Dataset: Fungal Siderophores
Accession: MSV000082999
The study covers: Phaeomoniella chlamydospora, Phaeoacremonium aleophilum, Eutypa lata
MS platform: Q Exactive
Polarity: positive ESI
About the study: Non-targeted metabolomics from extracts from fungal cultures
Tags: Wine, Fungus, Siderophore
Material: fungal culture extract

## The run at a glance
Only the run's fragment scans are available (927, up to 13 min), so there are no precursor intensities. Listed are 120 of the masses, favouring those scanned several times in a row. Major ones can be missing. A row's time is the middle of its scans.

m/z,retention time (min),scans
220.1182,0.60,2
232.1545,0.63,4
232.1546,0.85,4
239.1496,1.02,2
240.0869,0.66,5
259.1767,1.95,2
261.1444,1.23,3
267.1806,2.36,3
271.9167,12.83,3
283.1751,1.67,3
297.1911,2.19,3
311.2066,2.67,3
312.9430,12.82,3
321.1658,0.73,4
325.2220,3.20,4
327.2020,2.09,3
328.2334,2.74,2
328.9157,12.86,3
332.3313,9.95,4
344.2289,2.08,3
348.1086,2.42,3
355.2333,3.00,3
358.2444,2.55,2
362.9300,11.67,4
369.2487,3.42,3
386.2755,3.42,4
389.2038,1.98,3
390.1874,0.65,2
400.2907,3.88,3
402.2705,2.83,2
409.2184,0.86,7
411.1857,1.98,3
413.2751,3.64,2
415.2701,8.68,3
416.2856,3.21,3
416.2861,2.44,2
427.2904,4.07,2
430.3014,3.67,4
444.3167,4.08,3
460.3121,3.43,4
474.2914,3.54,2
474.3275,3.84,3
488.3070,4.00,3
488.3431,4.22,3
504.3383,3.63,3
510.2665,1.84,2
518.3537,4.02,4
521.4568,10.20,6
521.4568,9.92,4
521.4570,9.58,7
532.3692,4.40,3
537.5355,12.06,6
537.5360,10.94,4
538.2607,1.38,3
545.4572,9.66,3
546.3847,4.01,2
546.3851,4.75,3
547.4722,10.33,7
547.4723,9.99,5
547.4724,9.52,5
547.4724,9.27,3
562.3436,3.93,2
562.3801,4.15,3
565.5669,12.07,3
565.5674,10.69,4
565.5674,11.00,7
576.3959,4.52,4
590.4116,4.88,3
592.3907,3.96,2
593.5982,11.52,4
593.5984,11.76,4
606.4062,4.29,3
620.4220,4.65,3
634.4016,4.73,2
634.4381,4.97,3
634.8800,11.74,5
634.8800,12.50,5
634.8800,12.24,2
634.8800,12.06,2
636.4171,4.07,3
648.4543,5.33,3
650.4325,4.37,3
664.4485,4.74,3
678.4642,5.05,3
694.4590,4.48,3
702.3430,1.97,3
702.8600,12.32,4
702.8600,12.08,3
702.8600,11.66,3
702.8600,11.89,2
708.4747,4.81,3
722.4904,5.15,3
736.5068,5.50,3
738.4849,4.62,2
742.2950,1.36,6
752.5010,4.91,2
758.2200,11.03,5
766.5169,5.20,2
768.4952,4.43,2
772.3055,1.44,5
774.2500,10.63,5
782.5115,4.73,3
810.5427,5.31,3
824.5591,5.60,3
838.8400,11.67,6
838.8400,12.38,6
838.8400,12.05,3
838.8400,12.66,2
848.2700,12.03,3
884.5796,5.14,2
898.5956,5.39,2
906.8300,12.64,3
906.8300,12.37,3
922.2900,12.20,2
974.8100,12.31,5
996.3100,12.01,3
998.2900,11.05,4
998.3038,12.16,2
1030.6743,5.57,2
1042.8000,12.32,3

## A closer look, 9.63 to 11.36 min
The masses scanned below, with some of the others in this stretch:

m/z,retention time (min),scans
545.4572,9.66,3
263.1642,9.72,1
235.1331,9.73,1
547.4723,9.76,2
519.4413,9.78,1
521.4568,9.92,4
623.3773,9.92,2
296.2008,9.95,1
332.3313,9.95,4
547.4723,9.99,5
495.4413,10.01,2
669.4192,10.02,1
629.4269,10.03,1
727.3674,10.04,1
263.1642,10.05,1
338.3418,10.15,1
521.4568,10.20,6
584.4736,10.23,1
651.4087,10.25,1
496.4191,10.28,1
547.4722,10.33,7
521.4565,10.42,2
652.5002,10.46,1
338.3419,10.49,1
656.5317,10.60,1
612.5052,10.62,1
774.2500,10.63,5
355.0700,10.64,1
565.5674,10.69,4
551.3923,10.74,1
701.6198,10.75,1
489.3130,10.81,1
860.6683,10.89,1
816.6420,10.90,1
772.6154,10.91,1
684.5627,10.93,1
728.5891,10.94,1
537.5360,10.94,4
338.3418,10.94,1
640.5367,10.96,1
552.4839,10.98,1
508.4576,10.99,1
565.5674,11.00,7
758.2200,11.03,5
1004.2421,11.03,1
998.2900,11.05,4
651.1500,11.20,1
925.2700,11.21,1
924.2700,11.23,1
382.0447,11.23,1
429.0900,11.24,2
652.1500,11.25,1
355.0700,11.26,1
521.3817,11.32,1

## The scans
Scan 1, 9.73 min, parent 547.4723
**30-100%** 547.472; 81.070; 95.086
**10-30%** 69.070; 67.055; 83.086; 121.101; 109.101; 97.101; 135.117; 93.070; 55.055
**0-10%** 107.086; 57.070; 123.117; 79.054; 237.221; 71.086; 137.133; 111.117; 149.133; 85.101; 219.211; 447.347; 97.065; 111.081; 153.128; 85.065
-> Ion C35H63O4+, likely [M+H-H2O]+ of C35H64O5; structure open.
Peak assignments: m/z 55.055 C4H7+; m/z 57.070 C4H9+; m/z 67.055 C5H7+; m/z 69.070 C5H9+; m/z 71.086 C5H11+; m/z 79.054 C6H7+; m/z 81.070 C6H9+; m/z 83.086 C6H11+; m/z 85.065 C5H9O+; m/z 85.101 C6H13+; m/z 93.070 C7H9+; m/z 95.086 C7H11+; m/z 97.065 C6H9O+; m/z 97.101 C7H13+; m/z 107.086 C8H11+; m/z 109.101 C8H13+; m/z 111.081 C7H11O+; m/z 111.117 C8H15+; m/z 121.101 C9H13+; m/z 123.117 C9H15+; m/z 135.117 C10H15+; m/z 137.133 C10H17+; m/z 149.133 C11H17+; m/z 153.128 C10H17O+; m/z 219.211 C16H27+; m/z 237.221 C16H29O+; m/z 447.347 C28H47O4+; m/z 547.472 C35H63O4+ precursor

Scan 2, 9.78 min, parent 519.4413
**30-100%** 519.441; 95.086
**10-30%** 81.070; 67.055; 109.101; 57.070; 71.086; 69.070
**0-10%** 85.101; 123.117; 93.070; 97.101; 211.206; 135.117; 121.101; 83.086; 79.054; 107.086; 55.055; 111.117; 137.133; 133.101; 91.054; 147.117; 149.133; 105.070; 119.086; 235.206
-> Best ion formula, uncertain: C33H59O4+.
Peak assignments: m/z 55.055 C4H7+; m/z 57.070 C4H9+; m/z 67.055 C5H7+; m/z 69.070 C5H9+; m/z 71.086 C5H11+; m/z 79.054 C6H7+; m/z 81.070 C6H9+; m/z 83.086 C6H11+; m/z 85.101 C6H13+; m/z 91.054 C7H7+; m/z 93.070 C7H9+; m/z 95.086 C7H11+; m/z 97.101 C7H13+; m/z 107.086 C8H11+; m/z 109.101 C8H13+; m/z 111.117 C8H15+; m/z 121.101 C9H13+; m/z 123.117 C9H15+; m/z 135.117 C10H15+; m/z 137.133 C10H17+; m/z 211.206 C14H27O+; m/z 519.441 C33H59O4+ precursor

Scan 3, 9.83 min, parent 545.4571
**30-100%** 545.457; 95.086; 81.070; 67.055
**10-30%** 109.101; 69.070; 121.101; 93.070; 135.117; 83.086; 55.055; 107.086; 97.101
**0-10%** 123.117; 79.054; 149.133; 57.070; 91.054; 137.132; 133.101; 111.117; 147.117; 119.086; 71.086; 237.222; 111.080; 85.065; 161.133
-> Best ion formula, uncertain: C35H61O4+.
Peak assignments: m/z 55.055 C4H7+; m/z 57.070 C4H9+; m/z 67.055 C5H7+; m/z 69.070 C5H9+; m/z 71.086 C5H11+; m/z 79.054 C6H7+; m/z 81.070 C6H9+; m/z 83.086 C6H11+; m/z 85.065 C5H9O+; m/z 91.054 C7H7+; m/z 93.070 C7H9+; m/z 95.086 C7H11+; m/z 97.101 C7H13+; m/z 107.086 C8H11+; m/z 109.101 C8H13+; m/z 111.080 C7H11O+; m/z 111.117 C8H15+; m/z 119.086 C9H11+; m/z 121.101 C9H13+; m/z 123.117 C9H15+; m/z 135.117 C10H15+; m/z 137.132 C10H17+; m/z 147.117 C11H15+; m/z 149.133 C11H17+; m/z 237.222 C16H29O+; m/z 545.457 C35H61O4+ precursor

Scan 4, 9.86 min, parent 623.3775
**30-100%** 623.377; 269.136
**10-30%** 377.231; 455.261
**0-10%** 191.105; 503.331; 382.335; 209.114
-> Ion C32H56NaO10+, likely [M+Na]+ of C32H56O10; structure open.
Peak assignments: m/z 191.105 C10H16NaO2+; m/z 269.136 C12H22NaO5+; m/z 377.231 C20H34NaO5+; m/z 455.261 C22H40NaO8+; m/z 623.377 C32H56NaO10+ precursor

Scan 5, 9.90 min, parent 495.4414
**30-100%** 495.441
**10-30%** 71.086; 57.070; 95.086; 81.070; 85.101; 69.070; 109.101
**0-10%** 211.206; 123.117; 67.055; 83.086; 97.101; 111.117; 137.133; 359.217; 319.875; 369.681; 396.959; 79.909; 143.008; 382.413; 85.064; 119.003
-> The ion is C31H59O4+. Likely class: Glycerolipids.
Peak assignments: m/z 57.070 C4H9+; m/z 67.055 C5H7+; m/z 69.070 C5H9+; m/z 71.086 C5H11+; m/z 81.070 C6H9+; m/z 83.086 C6H11+; m/z 85.101 C6H13+; m/z 95.086 C7H11+; m/z 97.101 C7H13+; m/z 109.101 C8H13+; m/z 111.117 C8H15+; m/z 123.117 C9H15+; m/z 137.133 C10H17+; m/z 211.206 C14H27O+; m/z 495.441 C31H59O4+ precursor

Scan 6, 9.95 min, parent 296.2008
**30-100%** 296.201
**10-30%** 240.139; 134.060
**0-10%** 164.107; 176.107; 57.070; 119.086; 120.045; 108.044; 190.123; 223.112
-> The ion is C20H26NO+.
Peak assignments: m/z 57.070 C4H9+; m/z 108.044 C6H6NO+; m/z 119.086 C9H11+; m/z 120.045 C7H6NO+; m/z 134.060 C8H8NO+; m/z 164.107 C10H14NO+; m/z 176.107 C11H14NO+; m/z 190.123 C12H16NO+; m/z 223.112 C16H15O+; m/z 240.139 C16H18NO+; m/z 296.201 C20H26NO+ precursor

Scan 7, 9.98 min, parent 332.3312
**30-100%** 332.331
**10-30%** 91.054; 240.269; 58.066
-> [M]+ of C23H42N: Benzyl-dimethyl-tetradecylammonium, CCCCCCCCCCCCCC[N+](C)(C)Cc1ccccc1, or an isomer much like it.
Peak assignments: m/z 58.066 C3H8N+; m/z 91.054 C7H7+; m/z 240.269 C16H34N+; m/z 332.331 C23H42N+ precursor

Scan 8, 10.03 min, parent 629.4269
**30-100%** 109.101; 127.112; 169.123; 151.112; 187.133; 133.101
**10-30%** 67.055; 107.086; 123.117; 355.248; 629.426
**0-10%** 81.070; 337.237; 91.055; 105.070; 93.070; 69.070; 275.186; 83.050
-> The ion is C34H61O10+.
Peak assignments: m/z 67.055 C5H7+; m/z 69.070 C5H9+; m/z 81.070 C6H9+; m/z 91.055 C7H7+; m/z 93.070 C7H9+; m/z 105.070 C8H9+; m/z 107.086 C8H11+; m/z 109.101 C8H13+; m/z 123.117 C9H15+; m/z 127.112 C8H15O+; m/z 151.112 C10H15O+; m/z 169.123 C10H17O2+; m/z 187.133 C10H19O3+; m/z 337.237 C20H33O4+; m/z 355.248 C20H35O5+; m/z 629.426 C34H61O10+ precursor

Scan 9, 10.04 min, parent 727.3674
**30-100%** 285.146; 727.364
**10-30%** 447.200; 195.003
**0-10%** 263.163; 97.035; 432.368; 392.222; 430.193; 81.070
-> Best ion formula, uncertain: C38H56NaO12+.
Peak assignments: m/z 285.146 C16H22NaO3+; m/z 447.200 C22H32NaO8+; m/z 727.364 C38H56NaO12+ precursor
Structure candidates for C38H56O12 [M+Na]+, most likely first: Exophillic acid, CCCCCCCCCc1cc(OC(=O)c2c(CCCCCCCCC)cc(O)cc2OC2OC(CO)C(O)C(O)C2O)cc(O)c1C(=O)O (26%); other (74%)

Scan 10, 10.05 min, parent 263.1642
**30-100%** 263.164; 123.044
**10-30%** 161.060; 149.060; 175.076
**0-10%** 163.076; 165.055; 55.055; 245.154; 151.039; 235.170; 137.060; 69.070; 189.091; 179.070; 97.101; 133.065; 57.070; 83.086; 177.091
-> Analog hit: 1-(3,5-dihydroxyphenyl)-12-hydroxytridecan-2-one | CC(O)CCCCCCCCCC(=O)Cc1cc(O)cc(O)c1 | [M+H-H2O]+ | delta -42.0470 | -C3H6. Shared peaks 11, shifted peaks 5. That gives C16H23O3+. The link is tentative.
Peak assignments: m/z 55.055 C4H7+; m/z 57.070 C4H9+; m/z 69.070 C5H9+; m/z 83.086 C6H11+; m/z 97.101 C7H13+; m/z 123.044 C7H7O2+; m/z 149.060 C9H9O2+; m/z 151.039 C8H7O3+; m/z 161.060 C10H9O2+; m/z 163.076 C10H11O2+; m/z 175.076 C11H11O2+; m/z 177.091 C11H13O2+; m/z 179.070 C10H11O3+; m/z 189.091 C12H13O2+; m/z 245.154 C16H21O2+; m/z 263.164 C16H23O3+ precursor

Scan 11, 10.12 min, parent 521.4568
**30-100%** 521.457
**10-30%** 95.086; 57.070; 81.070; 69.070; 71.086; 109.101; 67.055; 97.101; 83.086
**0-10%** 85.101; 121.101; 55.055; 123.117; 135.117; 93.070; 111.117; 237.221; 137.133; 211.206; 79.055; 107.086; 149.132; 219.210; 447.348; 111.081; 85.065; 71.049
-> The ion is C33H61O4+.
Peak assignments: m/z 55.055 C4H7+; m/z 57.070 C4H9+; m/z 67.055 C5H7+; m/z 69.070 C5H9+; m/z 71.086 C5H11+; m/z 79.055 C6H7+; m/z 81.070 C6H9+; m/z 83.086 C6H11+; m/z 85.101 C6H13+; m/z 93.070 C7H9+; m/z 95.086 C7H11+; m/z 97.101 C7H13+; m/z 107.086 C8H11+; m/z 109.101 C8H13+; m/z 111.081 C7H11O+; m/z 111.117 C8H15+; m/z 121.101 C9H13+; m/z 123.117 C9H15+; m/z 135.117 C10H15+; m/z 137.133 C10H17+; m/z 149.132 C11H17+; m/z 211.206 C14H27O+; m/z 219.210 C16H27+; m/z 237.221 C16H29O+; m/z 521.457 C33H61O4+ precursor

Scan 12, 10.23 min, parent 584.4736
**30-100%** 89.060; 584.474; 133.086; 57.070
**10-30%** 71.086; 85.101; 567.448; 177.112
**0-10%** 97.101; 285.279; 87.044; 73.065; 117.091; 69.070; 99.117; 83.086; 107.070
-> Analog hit: Polidocanol | CCCCCCCCCCCCOCCOCCOCCOCCOCCOCCOCCOCCOCCO | [M+NH4]+ | delta -15.9949 | -O. 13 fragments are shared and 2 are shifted. Ion C30H66NO9+, neutral C30H62O9. Most simply one oxygen fewer (a deoxy form), position undetermined. The scaffold is a hypothesis.
Peak assignments: m/z 57.070 C4H9+; m/z 69.070 C5H9+; m/z 71.086 C5H11+; m/z 73.065 C4H9O+; m/z 83.086 C6H11+; m/z 85.101 C6H13+; m/z 87.044 C4H7O2+; m/z 89.060 C4H9O2+; m/z 97.101 C7H13+; m/z 99.117 C7H15+; m/z 107.070 C4H11O3+; m/z 117.091 C6H13O2+; m/z 285.279 C18H37O2+; m/z 567.448 C30H63O9+; m/z 584.474 C30H66NO9+ precursor

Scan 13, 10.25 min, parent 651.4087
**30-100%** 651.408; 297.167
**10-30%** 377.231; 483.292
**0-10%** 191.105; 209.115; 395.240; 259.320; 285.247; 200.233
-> Ion C34H60NaO10+, likely [M+Na]+ of C34H60O10; structure open.
Peak assignments: m/z 191.105 C10H16NaO2+; m/z 209.115 C10H18NaO3+; m/z 297.167 C14H26NaO5+; m/z 377.231 C20H34NaO5+; m/z 395.240 C20H36NaO6+; m/z 483.292 C24H44NaO8+; m/z 651.408 C34H60NaO10+ precursor

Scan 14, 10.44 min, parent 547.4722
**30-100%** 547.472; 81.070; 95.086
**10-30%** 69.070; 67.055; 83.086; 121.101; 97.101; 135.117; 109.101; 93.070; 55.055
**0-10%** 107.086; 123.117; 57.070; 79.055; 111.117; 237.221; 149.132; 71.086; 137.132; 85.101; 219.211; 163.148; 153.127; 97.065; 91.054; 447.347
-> Ion C35H63O4+, likely [M+H-H2O]+ of C35H64O5; structure open. Likely class: Glycerolipids.
Peak assignments: m/z 55.055 C4H7+; m/z 57.070 C4H9+; m/z 67.055 C5H7+; m/z 69.070 C5H9+; m/z 71.086 C5H11+; m/z 79.055 C6H7+; m/z 81.070 C6H9+; m/z 83.086 C6H11+; m/z 85.101 C6H13+; m/z 93.070 C7H9+; m/z 95.086 C7H11+; m/z 97.101 C7H13+; m/z 107.086 C8H11+; m/z 109.101 C8H13+; m/z 111.117 C8H15+; m/z 121.101 C9H13+; m/z 123.117 C9H15+; m/z 135.117 C10H15+; m/z 137.132 C10H17+; m/z 149.132 C11H17+; m/z 153.127 C10H17O+; m/z 163.148 C12H19+; m/z 219.211 C16H27+; m/z 237.221 C16H29O+; m/z 547.472 C35H63O4+ precursor

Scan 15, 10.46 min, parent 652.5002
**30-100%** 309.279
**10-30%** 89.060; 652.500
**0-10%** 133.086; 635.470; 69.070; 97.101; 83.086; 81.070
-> Tentatively CCCCCCCCC=CCCCCCCCC(=O)OCCOCCOCCOCCOCCOCCOCCOCCO or a related isomer (C34H66O10, [M+NH4]+).
Peak assignments: m/z 309.279 C20H37O2+; m/z 652.500 C34H70NO10+ precursor

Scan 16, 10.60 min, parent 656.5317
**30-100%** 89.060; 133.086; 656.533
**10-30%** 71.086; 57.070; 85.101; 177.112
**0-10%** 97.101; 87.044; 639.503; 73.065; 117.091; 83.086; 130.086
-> [M+NH4]+ of C34H70O10; probably CCCCCCCCCCCCCCCCOCCOCCOCCOCCOCCOCCOCCOCCOCCO or a near isomer.
Peak assignments: m/z 57.070 C4H9+; m/z 71.086 C5H11+; m/z 73.065 C4H9O+; m/z 85.101 C6H13+; m/z 87.044 C4H7O2+; m/z 97.101 C7H13+; m/z 117.091 C6H13O2+; m/z 639.503 C34H71O10+; m/z 656.533 C34H74NO10+ precursor

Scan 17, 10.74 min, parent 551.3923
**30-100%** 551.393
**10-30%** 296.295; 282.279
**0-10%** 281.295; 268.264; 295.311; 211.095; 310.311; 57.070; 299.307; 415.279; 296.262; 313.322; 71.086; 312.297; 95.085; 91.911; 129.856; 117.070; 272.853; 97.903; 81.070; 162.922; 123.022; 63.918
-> By mass alone: 117.070 C9H9+, 95.085 C7H11+, 71.086 C5H11+, 57.070 C4H9+.

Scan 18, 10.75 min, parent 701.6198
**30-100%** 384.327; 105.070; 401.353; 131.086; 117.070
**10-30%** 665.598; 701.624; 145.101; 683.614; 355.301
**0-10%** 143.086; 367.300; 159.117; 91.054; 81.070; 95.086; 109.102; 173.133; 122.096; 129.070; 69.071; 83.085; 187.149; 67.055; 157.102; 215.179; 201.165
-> Tentatively CCCCCCC(O)CCCCCCCCCCC(=O)NCc1cccc(CNC(=O)CCCCCCCCCCC(O)CCCCCC)c1 or a related isomer (C44H80N2O4, [M+H]+).
Peak assignments: m/z 81.070 C6H9+; m/z 91.054 C7H7+; m/z 95.086 C7H11+; m/z 105.070 C8H9+; m/z 109.102 C8H13+; m/z 117.070 C9H9+; m/z 131.086 C10H11+; m/z 143.086 C11H11+; m/z 145.101 C11H13+; m/z 159.117 C12H15+; m/z 173.133 C13H17+; m/z 355.301 C25H39O+; m/z 367.300 C26H39O+; m/z 384.327 C26H42NO+; m/z 401.353 C26H45N2O+; m/z 665.598 C44H77N2O2+; m/z 701.624 C44H81N2O4+ precursor

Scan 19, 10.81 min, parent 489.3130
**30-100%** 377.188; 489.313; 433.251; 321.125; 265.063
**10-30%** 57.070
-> Ion C29H46O4P+, likely [M+H]+ of C29H45O4P; structure open.
Peak assignments: m/z 57.070 C4H9+; m/z 265.063 C13H14O4P+; m/z 321.125 C17H22O4P+; m/z 377.188 C21H30O4P+; m/z 433.251 C25H38O4P+; m/z 489.313 C29H46O4P+ precursor

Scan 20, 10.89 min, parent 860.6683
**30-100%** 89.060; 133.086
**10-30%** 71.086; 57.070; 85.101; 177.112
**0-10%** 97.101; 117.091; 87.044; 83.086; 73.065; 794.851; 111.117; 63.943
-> Tentatively CCCCCCCCCCCCCCCCCCOCCOCCOCCOCCOCCOCCOCCOCCOCCOCCOCCOCCOCCO or a related isomer (C44H90O14, [M+NH4]+). Likely class: Organooxygen compounds.
Peak assignments: m/z 57.070 C4H9+; m/z 71.086 C5H11+; m/z 73.065 C4H9O+; m/z 83.086 C6H11+; m/z 85.101 C6H13+; m/z 87.044 C4H7O2+; m/z 89.060 C4H9O2+; m/z 97.101 C7H13+; m/z 117.091 C6H13O2+

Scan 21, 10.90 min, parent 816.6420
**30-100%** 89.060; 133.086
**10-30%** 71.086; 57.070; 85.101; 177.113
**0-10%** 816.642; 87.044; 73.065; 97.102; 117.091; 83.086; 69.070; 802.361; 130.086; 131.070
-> Ion C42H90NO13+, likely [M+NH4]+ of C42H86O13; structure open. Likely class: Organooxygen compounds.
Peak assignments: m/z 57.070 C4H9+; m/z 71.086 C5H11+; m/z 73.065 C4H9O+; m/z 85.101 C6H13+; m/z 87.044 C4H7O2+; m/z 89.060 C4H9O2+; m/z 97.102 C7H13+; m/z 117.091 C6H13O2+; m/z 816.642 C42H90NO13+ precursor
Structure candidates for C42H86O13 [M+NH4]+, most likely first: CCCCCCCCCCCCCCCCCCOCCOCCOCCOCCOCCOCCOCCOCCOCCOCCOCCOCCO (49%); other (51%)

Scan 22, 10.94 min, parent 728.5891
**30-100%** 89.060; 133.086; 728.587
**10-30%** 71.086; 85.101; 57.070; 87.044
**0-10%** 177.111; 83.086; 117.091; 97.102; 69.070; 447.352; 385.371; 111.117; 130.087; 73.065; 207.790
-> Tentatively CCCCCCCCCCCCCCCCCCOCCOCCOCCOCCOCCOCCOCCOCCOCCOCCO or a related isomer (C38H78O11, [M+NH4]+).
Peak assignments: m/z 57.070 C4H9+; m/z 69.070 C5H9+; m/z 71.086 C5H11+; m/z 83.086 C6H11+; m/z 85.101 C6H13+; m/z 87.044 C4H7O2+; m/z 97.102 C7H13+; m/z 117.091 C6H13O2+; m/z 728.587 C38H82NO11+ precursor

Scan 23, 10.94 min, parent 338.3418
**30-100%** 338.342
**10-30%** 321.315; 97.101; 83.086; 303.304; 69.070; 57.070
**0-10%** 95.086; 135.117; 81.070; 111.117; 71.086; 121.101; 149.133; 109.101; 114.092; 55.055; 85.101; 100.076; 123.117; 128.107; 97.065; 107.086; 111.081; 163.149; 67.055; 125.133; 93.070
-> Ion C22H44NO+, likely [M+H]+ of C22H43NO; structure open. Likely class: Fatty Acyls.
Peak assignments: m/z 55.055 C4H7+; m/z 57.070 C4H9+; m/z 67.055 C5H7+; m/z 69.070 C5H9+; m/z 71.086 C5H11+; m/z 81.070 C6H9+; m/z 83.086 C6H11+; m/z 85.101 C6H13+; m/z 93.070 C7H9+; m/z 95.086 C7H11+; m/z 97.065 C6H9O+; m/z 97.101 C7H13+; m/z 100.076 C5H10NO+; m/z 107.086 C8H11+; m/z 109.101 C8H13+; m/z 111.081 C7H11O+; m/z 111.117 C8H15+; m/z 114.092 C6H12NO+; m/z 121.101 C9H13+; m/z 123.117 C9H15+; m/z 125.133 C9H17+; m/z 128.107 C7H14NO+; m/z 135.117 C10H15+; m/z 149.133 C11H17+; m/z 163.149 C12H19+; m/z 303.304 C22H39+; m/z 321.315 C22H41O+; m/z 338.342 C22H44NO+ precursor

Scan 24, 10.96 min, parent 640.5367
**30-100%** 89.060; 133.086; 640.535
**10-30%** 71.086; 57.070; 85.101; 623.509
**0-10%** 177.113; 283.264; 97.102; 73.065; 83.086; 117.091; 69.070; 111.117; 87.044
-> Tentatively CCCCCCCCCCCCCCCCCCOCCOCCOCCOCCOCCOCCOCCOCCO or a related isomer (C34H70O9, [M+NH4]+).
Peak assignments: m/z 57.070 C4H9+; m/z 69.070 C5H9+; m/z 71.086 C5H11+; m/z 73.065 C4H9O+; m/z 83.086 C6H11+; m/z 85.101 C6H13+; m/z 97.102 C7H13+; m/z 111.117 C8H15+; m/z 117.091 C6H13O2+; m/z 283.264 C18H35O2+; m/z 623.509 C34H71O9+; m/z 640.535 C34H74NO9+ precursor

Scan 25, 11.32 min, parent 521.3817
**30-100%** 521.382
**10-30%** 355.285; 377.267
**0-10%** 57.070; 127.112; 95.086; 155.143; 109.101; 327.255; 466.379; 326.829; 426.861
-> Ion C29H54NaO6+, likely [M+Na]+ of C29H54O6; structure open. Likely class: Glycerolipids.
Peak assignments: m/z 57.070 C4H9+; m/z 95.086 C7H11+; m/z 109.101 C8H13+; m/z 127.112 C8H15O+; m/z 155.143 C10H19O+; m/z 355.285 C21H39O4+; m/z 377.267 C21H38NaO4+; m/z 521.382 C29H54NaO6+ precursor

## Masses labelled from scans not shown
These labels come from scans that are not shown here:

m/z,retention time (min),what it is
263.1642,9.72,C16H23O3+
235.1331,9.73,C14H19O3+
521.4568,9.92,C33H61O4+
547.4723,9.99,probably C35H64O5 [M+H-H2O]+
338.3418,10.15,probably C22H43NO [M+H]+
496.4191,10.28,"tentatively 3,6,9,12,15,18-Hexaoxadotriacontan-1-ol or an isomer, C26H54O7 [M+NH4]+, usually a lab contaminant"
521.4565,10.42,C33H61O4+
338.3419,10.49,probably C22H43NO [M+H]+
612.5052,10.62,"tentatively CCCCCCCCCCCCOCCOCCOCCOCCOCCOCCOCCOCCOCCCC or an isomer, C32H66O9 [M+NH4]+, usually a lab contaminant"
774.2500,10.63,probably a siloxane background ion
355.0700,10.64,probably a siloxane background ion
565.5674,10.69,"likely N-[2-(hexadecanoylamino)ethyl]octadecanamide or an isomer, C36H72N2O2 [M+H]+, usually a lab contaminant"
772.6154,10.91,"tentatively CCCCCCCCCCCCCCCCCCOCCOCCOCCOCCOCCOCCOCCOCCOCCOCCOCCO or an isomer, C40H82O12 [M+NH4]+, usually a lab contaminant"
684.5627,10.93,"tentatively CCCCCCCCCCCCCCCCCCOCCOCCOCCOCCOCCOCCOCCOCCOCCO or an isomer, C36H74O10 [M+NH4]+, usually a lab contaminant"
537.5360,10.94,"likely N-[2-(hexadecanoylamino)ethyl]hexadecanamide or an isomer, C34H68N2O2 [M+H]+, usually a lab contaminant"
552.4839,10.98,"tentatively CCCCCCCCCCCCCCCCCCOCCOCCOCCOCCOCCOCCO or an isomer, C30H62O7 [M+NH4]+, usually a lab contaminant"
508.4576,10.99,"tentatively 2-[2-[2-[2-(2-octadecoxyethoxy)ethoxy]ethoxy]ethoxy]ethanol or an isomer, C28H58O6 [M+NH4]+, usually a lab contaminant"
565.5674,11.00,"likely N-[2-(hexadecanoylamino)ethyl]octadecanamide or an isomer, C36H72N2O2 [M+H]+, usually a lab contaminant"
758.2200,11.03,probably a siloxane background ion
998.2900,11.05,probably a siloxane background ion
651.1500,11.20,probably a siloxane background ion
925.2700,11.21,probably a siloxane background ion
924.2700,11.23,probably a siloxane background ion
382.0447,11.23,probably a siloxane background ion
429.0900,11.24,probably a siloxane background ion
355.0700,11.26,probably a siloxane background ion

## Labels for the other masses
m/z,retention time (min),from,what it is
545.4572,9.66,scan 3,tentatively C35H61O4+
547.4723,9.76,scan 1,probably C35H64O5 [M+H-H2O]+
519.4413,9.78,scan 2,tentatively C33H59O4+
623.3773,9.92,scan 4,probably C32H56O10 [M+Na]+
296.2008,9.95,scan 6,C20H26NO+
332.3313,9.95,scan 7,"Benzyl-dimethyl-tetradecylammonium or an isomer, C23H42N [M]+, usually a lab contaminant"
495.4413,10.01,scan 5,C31H59O4+
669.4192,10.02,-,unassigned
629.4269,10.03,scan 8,C34H61O10+
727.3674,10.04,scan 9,tentatively C38H56NaO12+
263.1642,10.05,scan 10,C16H23O3+
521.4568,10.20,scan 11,C33H61O4+
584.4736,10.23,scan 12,probably C30H62O9 [M+NH4]+
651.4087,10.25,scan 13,probably C34H60O10 [M+Na]+
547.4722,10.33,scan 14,probably C35H64O5 [M+H-H2O]+
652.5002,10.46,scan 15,"tentatively CCCCCCCCC=CCCCCCCCC(=O)OCCOCCOCCOCCOCCOCCOCCOCCO or an isomer, C34H66O10 [M+NH4]+, usually a lab contaminant"
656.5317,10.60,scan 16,"likely CCCCCCCCCCCCCCCCOCCOCCOCCOCCOCCOCCOCCOCCOCCO or an isomer, C34H70O10 [M+NH4]+, usually a lab contaminant"
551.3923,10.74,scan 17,unassigned
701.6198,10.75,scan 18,"tentatively CCCCCCC(O)CCCCCCCCCCC(=O)NCc1cccc(CNC(=O)CCCCCCCCCCC(O)CCCCCC)c1 or an isomer, C44H80N2O4 [M+H]+, usually a lab contaminant"
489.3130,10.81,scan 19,probably C29H45O4P [M+H]+
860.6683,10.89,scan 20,"tentatively CCCCCCCCCCCCCCCCCCOCCOCCOCCOCCOCCOCCOCCOCCOCCOCCOCCOCCOCCO or an isomer, C44H90O14 [M+NH4]+, usually a lab contaminant"
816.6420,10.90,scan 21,"probably C42H86O13 [M+NH4]+, in a PEG-type series, so probably a contaminant"
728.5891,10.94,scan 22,"tentatively CCCCCCCCCCCCCCCCCCOCCOCCOCCOCCOCCOCCOCCOCCOCCOCCO or an isomer, C38H78O11 [M+NH4]+, usually a lab contaminant"
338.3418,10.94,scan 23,probably C22H43NO [M+H]+
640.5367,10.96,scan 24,"tentatively CCCCCCCCCCCCCCCCCCOCCOCCOCCOCCOCCOCCOCCOCCO or an isomer, C34H70O9 [M+NH4]+, usually a lab contaminant"
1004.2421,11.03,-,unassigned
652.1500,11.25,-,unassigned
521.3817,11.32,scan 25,probably C29H54O6 [M+Na]+